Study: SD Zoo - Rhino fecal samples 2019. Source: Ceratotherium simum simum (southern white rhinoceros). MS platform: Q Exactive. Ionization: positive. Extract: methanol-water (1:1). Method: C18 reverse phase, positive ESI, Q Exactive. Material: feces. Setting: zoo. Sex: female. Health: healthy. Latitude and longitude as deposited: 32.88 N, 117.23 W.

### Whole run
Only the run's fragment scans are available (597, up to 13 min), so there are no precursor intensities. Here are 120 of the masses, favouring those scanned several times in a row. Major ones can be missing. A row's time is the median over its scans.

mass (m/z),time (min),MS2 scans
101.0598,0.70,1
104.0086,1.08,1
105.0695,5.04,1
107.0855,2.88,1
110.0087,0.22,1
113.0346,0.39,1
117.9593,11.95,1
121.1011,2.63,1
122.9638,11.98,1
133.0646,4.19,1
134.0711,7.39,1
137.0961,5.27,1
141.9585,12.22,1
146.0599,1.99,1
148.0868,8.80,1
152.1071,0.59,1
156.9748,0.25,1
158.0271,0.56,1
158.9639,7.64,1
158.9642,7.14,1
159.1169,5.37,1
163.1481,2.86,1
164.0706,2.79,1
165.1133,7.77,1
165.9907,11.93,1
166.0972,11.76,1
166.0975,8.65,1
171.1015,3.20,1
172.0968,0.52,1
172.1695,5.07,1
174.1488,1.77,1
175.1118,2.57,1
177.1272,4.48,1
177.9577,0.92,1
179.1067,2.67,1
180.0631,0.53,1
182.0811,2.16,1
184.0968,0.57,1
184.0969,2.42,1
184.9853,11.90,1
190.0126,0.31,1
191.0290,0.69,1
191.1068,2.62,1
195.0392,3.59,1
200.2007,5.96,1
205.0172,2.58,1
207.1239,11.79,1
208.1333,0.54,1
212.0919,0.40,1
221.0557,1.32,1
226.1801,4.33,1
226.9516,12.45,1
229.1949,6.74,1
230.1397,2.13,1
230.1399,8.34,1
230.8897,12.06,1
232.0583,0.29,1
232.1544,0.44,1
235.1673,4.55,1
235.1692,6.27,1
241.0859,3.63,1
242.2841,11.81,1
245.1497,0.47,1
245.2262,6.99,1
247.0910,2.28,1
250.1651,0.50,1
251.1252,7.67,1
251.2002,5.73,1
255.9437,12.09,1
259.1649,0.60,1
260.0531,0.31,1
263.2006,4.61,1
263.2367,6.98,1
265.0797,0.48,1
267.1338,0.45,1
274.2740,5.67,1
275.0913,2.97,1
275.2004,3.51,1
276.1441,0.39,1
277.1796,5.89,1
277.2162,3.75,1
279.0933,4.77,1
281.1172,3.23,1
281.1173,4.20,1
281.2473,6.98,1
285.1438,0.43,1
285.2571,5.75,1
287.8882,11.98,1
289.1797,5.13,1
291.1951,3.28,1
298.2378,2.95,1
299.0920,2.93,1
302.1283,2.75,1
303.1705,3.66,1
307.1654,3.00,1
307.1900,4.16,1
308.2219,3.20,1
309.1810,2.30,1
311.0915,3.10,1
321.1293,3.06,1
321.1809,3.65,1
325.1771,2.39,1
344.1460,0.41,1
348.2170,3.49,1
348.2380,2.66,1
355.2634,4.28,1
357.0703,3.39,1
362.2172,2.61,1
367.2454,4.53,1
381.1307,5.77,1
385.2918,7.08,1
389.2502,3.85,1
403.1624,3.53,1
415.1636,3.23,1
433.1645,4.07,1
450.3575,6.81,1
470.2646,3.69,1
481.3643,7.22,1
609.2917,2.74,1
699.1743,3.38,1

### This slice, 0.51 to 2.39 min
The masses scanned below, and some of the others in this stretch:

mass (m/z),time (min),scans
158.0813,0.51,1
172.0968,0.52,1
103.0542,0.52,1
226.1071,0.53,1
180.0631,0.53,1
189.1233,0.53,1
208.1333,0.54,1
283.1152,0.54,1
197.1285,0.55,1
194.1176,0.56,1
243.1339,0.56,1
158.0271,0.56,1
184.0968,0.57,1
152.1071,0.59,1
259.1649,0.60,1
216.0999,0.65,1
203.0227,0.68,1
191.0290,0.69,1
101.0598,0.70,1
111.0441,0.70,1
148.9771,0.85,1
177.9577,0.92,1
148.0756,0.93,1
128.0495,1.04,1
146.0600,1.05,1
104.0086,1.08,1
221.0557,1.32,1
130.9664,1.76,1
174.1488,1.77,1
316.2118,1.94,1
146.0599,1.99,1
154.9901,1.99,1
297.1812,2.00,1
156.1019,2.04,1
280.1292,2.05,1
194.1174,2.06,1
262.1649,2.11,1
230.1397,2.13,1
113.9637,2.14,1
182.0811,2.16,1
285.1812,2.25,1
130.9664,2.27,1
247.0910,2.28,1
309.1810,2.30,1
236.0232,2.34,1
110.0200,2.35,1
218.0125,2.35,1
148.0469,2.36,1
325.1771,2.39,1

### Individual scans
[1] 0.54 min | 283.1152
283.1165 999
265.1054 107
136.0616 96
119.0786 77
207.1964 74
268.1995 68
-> Best ion formula, uncertain: C12H20NaO6+.

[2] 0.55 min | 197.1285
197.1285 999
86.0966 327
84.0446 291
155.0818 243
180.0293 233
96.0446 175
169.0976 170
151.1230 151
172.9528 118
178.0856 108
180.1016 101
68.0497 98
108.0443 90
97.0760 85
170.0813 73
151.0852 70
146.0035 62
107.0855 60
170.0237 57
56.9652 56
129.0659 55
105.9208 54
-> The ion is C10H17N2O2+. Class: Carboxylic acids and derivatives. May be an in-source fragment.
Peak assignments:
  197.1285 C10H17N2O2+ (precursor)
  180.1016 C10H14NO2+ (loss of NH3)
  169.0976 C8H13N2O2+ (loss of C2H4)
  155.0818 C7H11N2O2+ (loss of C3H6)
  151.1230 C9H15N2+ (loss of CH2O2)
  129.0659 C5H9N2O2+ (loss of C5H8)
  108.0443 C6H6NO+ (loss of C4H11NO)
  107.0855 C8H11+ (loss of C2H6N2O2)
  97.0760 C5H9N2+
  96.0446 C5H6NO+
  86.0966 C5H12N+
  84.0446 C4H6NO+
  68.0497 C4H6N+

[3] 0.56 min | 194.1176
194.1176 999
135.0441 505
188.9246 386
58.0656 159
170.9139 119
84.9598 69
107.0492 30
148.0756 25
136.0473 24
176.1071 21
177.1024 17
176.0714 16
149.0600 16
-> [M]+ of C11H16NO2; best candidate, uncertain: (4-carboxyphenyl)methyl-trimethylazanium, C[N+](C)(C)Cc1ccc(C(=O)O)cc1.
Candidates for C11H16NO2 [M]+, with the chance of each:
  (4-carboxyphenyl)methyl-trimethylazanium, C[N+](C)(C)Cc1ccc(C(=O)O)cc1: 0.67
  (3-carboxyphenyl)methyl-trimethylazanium, C[N+](C)(C)Cc1cccc(C(=O)O)c1: 0.03
  none of these: 0.30
Peak assignments:
  194.1176 C11H16NO2+ (precursor)
  176.1071 C11H14NO+ (loss of H2O)
  148.0756 C9H10NO+ (loss of C2H6O)
  135.0441 C8H7O2+ (loss of C3H9N)
  107.0492 C7H7O+ (loss of C4H9NO)
  58.0656 C3H8N+

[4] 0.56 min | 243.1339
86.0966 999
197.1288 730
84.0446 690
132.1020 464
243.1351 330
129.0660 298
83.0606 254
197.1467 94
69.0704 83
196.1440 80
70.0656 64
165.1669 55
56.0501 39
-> Likely formula C11H18N2O4 ([M+H]+, ion C11H19N2O4+). Class: Carboxylic acids and derivatives.
Candidates for C11H18N2O4 [M+H]+, with the chance of each:
  3-(5-butan-2-yl-3,6-dioxopiperazin-2-yl)propanoic acid, CCC(C)C1NC(=O)C(CCC(=O)O)NC1=O: 0.07
  PyroglutamylIsoleucine, CCC(C)C(NC(=O)C1CCC(=O)N1)C(=O)O: 0.06
  Pyroglutamylleucine, CC(C)CC(NC(=O)C1CCC(=O)N1)C(=O)O: 0.05
  none of these: 0.82
Peak assignments:
  243.1351 C11H19N2O4+ (precursor)
  197.1288 C10H17N2O2+ (loss of CH2O2)
  132.1020 C6H14NO2+
  129.0660 C5H9N2O2+
  86.0966 C5H12N+
  84.0446 C4H6NO+
  83.0606 C4H7N2+
  70.0656 C4H8N+
  69.0704 C5H9+

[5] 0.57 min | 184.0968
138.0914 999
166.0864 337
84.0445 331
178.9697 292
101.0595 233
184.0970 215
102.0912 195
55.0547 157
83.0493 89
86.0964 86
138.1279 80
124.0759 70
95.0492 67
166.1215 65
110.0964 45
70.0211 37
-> The ion is C9H14NO3+.
Peak assignments:
  184.0970 C9H14NO3+ (precursor)
  166.0864 C9H12NO2+ (loss of H2O)
  138.0914 C8H12NO+ (loss of CH2O2)
  124.0759 C7H10NO+ (loss of C2H4O2)
  110.0964 C7H12N+ (loss of C2H2O3)
  102.0912 C5H12NO+ (loss of C4H2O2)
  101.0595 C5H9O2+ (loss of C4H5NO)
  95.0492 C6H7O+ (loss of C3H7NO2)
  86.0964 C5H12N+ (loss of C4H2O3)
  84.0445 C4H6NO+
  83.0493 C5H7O+
  55.0547 C4H7+

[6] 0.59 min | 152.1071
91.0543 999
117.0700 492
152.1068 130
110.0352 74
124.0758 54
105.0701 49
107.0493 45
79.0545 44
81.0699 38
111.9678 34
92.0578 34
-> The ion is C9H14NO+. Class: Benzene and substituted derivatives.
Peak assignments:
  152.1068 C9H14NO+ (precursor)
  124.0758 C7H10NO+ (loss of C2H4)
  117.0700 C9H9+ (loss of H2O + NH3)
  107.0493 C7H7O+ (loss of C2H7N)
  105.0701 C8H9+ (loss of CH5NO)
  91.0543 C7H7+ (loss of C2H7NO)
  79.0545 C6H7+ (loss of C3H7NO)

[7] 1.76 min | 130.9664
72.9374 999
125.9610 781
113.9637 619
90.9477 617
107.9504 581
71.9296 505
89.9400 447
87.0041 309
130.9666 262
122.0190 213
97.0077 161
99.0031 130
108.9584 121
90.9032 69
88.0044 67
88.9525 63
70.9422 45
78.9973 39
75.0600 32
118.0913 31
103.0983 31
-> Reads as iron adduct ion (FeC2H5NO2+).

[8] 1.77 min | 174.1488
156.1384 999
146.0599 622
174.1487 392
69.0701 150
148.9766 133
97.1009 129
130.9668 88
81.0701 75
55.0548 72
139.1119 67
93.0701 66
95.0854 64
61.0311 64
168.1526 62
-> [M+H]+ of C9H19NO2; best candidate, uncertain: 9-aminononanoic acid, NCCCCCCCCC(=O)O.
Candidates for C9H19NO2 [M+H]+, with the chance of each:
  9-aminononanoic acid, NCCCCCCCCC(=O)O: 0.65
  none of these: 0.35
Peak assignments:
  174.1487 C9H20NO2+ (precursor)
  156.1384 C9H18NO+ (loss of H2O)
  139.1119 C9H15O+ (loss of H2O + NH3)
  97.1009 C7H13+ (loss of C2H7NO2)
  95.0854 C7H11+
  93.0701 C7H9+
  81.0701 C6H9+
  69.0701 C5H9+
  55.0548 C4H7+

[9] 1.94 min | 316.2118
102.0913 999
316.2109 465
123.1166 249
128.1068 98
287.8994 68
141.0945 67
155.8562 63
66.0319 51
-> Likely formula C16H29NO5 ([M+H]+, ion C16H30NO5+).
Candidates for C16H29NO5 [M+H]+, with the chance of each:
  COC(=O)CCC(=O)OCCN1C(C)(C)CC(O)CC1(C)C: 0.11
  CC1(C)CC(OC(=O)CCCC(=O)O)CC(C)(C)N1CCO (in silico): 0.03
  COC(=O)CCC(=O)OC1CC(C)(C)N(CCO)C(C)(C)C1 (in silico): 0.03
  none of these: 0.83
Peak assignments:
  316.2109 C16H30NO5+ (precursor)
  128.1068 C7H14NO+
  123.1166 C9H15+
  102.0913 C5H12NO+

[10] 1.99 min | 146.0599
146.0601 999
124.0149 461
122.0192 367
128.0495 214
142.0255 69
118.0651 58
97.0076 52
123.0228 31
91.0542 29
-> The ion is C9H8NO+.

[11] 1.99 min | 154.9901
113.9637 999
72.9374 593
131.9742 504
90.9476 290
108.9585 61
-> Likely inorganic or metal-containing ion.

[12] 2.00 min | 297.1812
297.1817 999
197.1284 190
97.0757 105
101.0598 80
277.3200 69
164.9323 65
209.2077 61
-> Best ion formula, uncertain: C15H25N2O4+. A better scan would help confirm this.
Peak assignments:
  297.1817 C15H25N2O4+ (precursor)
  197.1284 C10H17N2O2+
  101.0598 C5H9O2+
  97.0757 C5H9N2+

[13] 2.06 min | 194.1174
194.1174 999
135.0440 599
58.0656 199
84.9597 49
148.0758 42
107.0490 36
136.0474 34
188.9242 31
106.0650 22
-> [M]+ of C11H16NO2; best candidate, uncertain: (4-carboxyphenyl)methyl-trimethylazanium, C[N+](C)(C)Cc1ccc(C(=O)O)cc1.
Candidates for C11H16NO2 [M]+, with the chance of each:
  (4-carboxyphenyl)methyl-trimethylazanium, C[N+](C)(C)Cc1ccc(C(=O)O)cc1: 0.56
  (3-carboxyphenyl)methyl-trimethylazanium, C[N+](C)(C)Cc1cccc(C(=O)O)c1: 0.06
  none of these: 0.38
Peak assignments:
  194.1174 C11H16NO2+ (precursor)
  148.0758 C9H10NO+ (loss of C2H6O)
  135.0440 C8H7O2+ (loss of C3H9N)
  107.0490 C7H7O+ (loss of C4H9NO)
  58.0656 C3H8N+

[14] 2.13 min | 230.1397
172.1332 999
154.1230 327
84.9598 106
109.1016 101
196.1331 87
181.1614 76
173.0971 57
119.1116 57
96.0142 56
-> Low-mass fragments fit 172.1332 C9H18NO2+, 154.1230 C9H16NO+, 109.1016 C8H13+.

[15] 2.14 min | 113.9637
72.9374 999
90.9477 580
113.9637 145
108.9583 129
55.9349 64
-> Reads as iron adduct ion (FeC2H4NO+).

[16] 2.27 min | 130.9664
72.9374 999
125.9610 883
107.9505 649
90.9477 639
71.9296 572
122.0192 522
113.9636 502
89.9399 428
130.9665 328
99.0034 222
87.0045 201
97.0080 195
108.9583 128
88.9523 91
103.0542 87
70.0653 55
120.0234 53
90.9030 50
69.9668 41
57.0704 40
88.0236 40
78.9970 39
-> Likely inorganic or metal-containing ion.

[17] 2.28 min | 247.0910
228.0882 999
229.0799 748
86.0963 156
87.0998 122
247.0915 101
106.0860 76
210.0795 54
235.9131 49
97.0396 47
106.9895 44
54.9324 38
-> Neutral losses: H2O to 229.0799. Low-mass fragments fit 106.0860 C4H12NO2+, 86.0963 C5H12N+. Possible markers: 86.0963 (leucine or isoleucine immonium).

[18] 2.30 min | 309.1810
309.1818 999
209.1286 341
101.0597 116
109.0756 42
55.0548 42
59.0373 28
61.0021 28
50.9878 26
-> Best ion formula, uncertain: C16H25N2O4+.
Peak assignments:
  309.1818 C16H25N2O4+ (precursor)
  209.1286 C11H17N2O2+
  109.0756 C6H9N2+
  101.0597 C5H9O2+
  55.0548 C4H7+

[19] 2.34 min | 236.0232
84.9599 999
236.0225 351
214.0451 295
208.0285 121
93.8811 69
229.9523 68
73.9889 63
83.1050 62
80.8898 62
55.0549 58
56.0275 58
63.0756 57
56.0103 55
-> Reads as calcium adduct ion (CaC9H10NO4+).

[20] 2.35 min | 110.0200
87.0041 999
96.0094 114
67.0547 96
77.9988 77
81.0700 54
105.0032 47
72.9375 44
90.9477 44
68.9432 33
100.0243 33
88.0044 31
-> Likely inorganic or metal-containing ion. A better scan would help confirm this.

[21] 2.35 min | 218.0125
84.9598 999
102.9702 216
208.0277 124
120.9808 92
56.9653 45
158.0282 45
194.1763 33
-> Likely inorganic or metal-containing ion.

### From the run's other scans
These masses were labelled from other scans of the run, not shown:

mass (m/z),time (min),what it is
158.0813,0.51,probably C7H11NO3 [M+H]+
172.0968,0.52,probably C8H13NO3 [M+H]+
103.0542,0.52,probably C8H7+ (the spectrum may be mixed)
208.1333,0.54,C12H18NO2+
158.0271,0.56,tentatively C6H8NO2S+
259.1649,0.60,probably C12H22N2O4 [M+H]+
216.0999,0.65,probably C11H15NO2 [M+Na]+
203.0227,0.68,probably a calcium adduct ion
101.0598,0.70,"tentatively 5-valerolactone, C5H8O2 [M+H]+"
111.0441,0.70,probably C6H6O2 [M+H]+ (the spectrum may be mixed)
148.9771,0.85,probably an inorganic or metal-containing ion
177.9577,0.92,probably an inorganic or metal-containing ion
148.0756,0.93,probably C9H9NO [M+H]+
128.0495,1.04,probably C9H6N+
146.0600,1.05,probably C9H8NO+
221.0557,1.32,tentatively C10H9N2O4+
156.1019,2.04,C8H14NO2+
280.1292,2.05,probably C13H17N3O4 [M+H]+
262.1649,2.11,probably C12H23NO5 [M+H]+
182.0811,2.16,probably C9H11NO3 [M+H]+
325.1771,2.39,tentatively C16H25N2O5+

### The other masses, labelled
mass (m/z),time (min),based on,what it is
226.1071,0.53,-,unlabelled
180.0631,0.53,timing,probably [M+Na]+ of the molecule that gives 158.0813 (C7H11NO3)
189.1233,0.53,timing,probably [M+NH4]+ of the molecule that gives 172.0968 (C8H13NO3)
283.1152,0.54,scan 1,tentatively C12H20NaO6+
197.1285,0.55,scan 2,C10H17N2O2+
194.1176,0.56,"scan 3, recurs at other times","tentatively (4-carboxyphenyl)methyl-trimethylazanium, C11H16NO2 [M]+, usually a lab contaminant (perhaps background, or a peak's tail)"
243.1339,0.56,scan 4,probably C11H18N2O4 [M+H]+
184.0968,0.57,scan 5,C9H14NO3+
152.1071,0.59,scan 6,C9H14NO+
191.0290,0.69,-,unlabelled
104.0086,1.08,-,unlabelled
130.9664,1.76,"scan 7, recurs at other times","probably an iron adduct ion (perhaps background, or a peak's tail)"
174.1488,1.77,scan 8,"tentatively 9-aminononanoic acid, C9H19NO2 [M+H]+"
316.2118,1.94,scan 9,probably C16H29NO5 [M+H]+
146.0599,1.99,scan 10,probably C9H8NO+
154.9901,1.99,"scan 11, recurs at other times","probably an inorganic or metal-containing ion (perhaps background, or a peak's tail)"
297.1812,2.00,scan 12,tentatively C15H25N2O4+
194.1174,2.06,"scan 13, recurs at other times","tentatively (4-carboxyphenyl)methyl-trimethylazanium, C11H16NO2 [M]+, usually a lab contaminant (perhaps background, or a peak's tail)"
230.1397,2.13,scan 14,unlabelled
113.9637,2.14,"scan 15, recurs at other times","probably an iron adduct ion (perhaps background, or a peak's tail)"
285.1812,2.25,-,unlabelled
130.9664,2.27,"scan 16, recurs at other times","probably an inorganic or metal-containing ion (perhaps background, or a peak's tail)"
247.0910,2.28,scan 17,unlabelled
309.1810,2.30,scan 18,tentatively C16H25N2O4+
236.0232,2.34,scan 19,probably a calcium adduct ion
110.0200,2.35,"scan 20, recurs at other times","probably an inorganic or metal-containing ion (perhaps background, or a peak's tail)"
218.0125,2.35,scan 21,probably an inorganic or metal-containing ion
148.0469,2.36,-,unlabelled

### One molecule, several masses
- At 0.51 min, 2 masses probably come from one molecule, C7H11NO3: 158.0813 [M+H]+ and 180.0631 [M+Na]+.
- At 0.52 min, 2 masses probably come from one molecule, C8H13NO3: 172.0968 [M+H]+ and 189.1233 [M+NH4]+.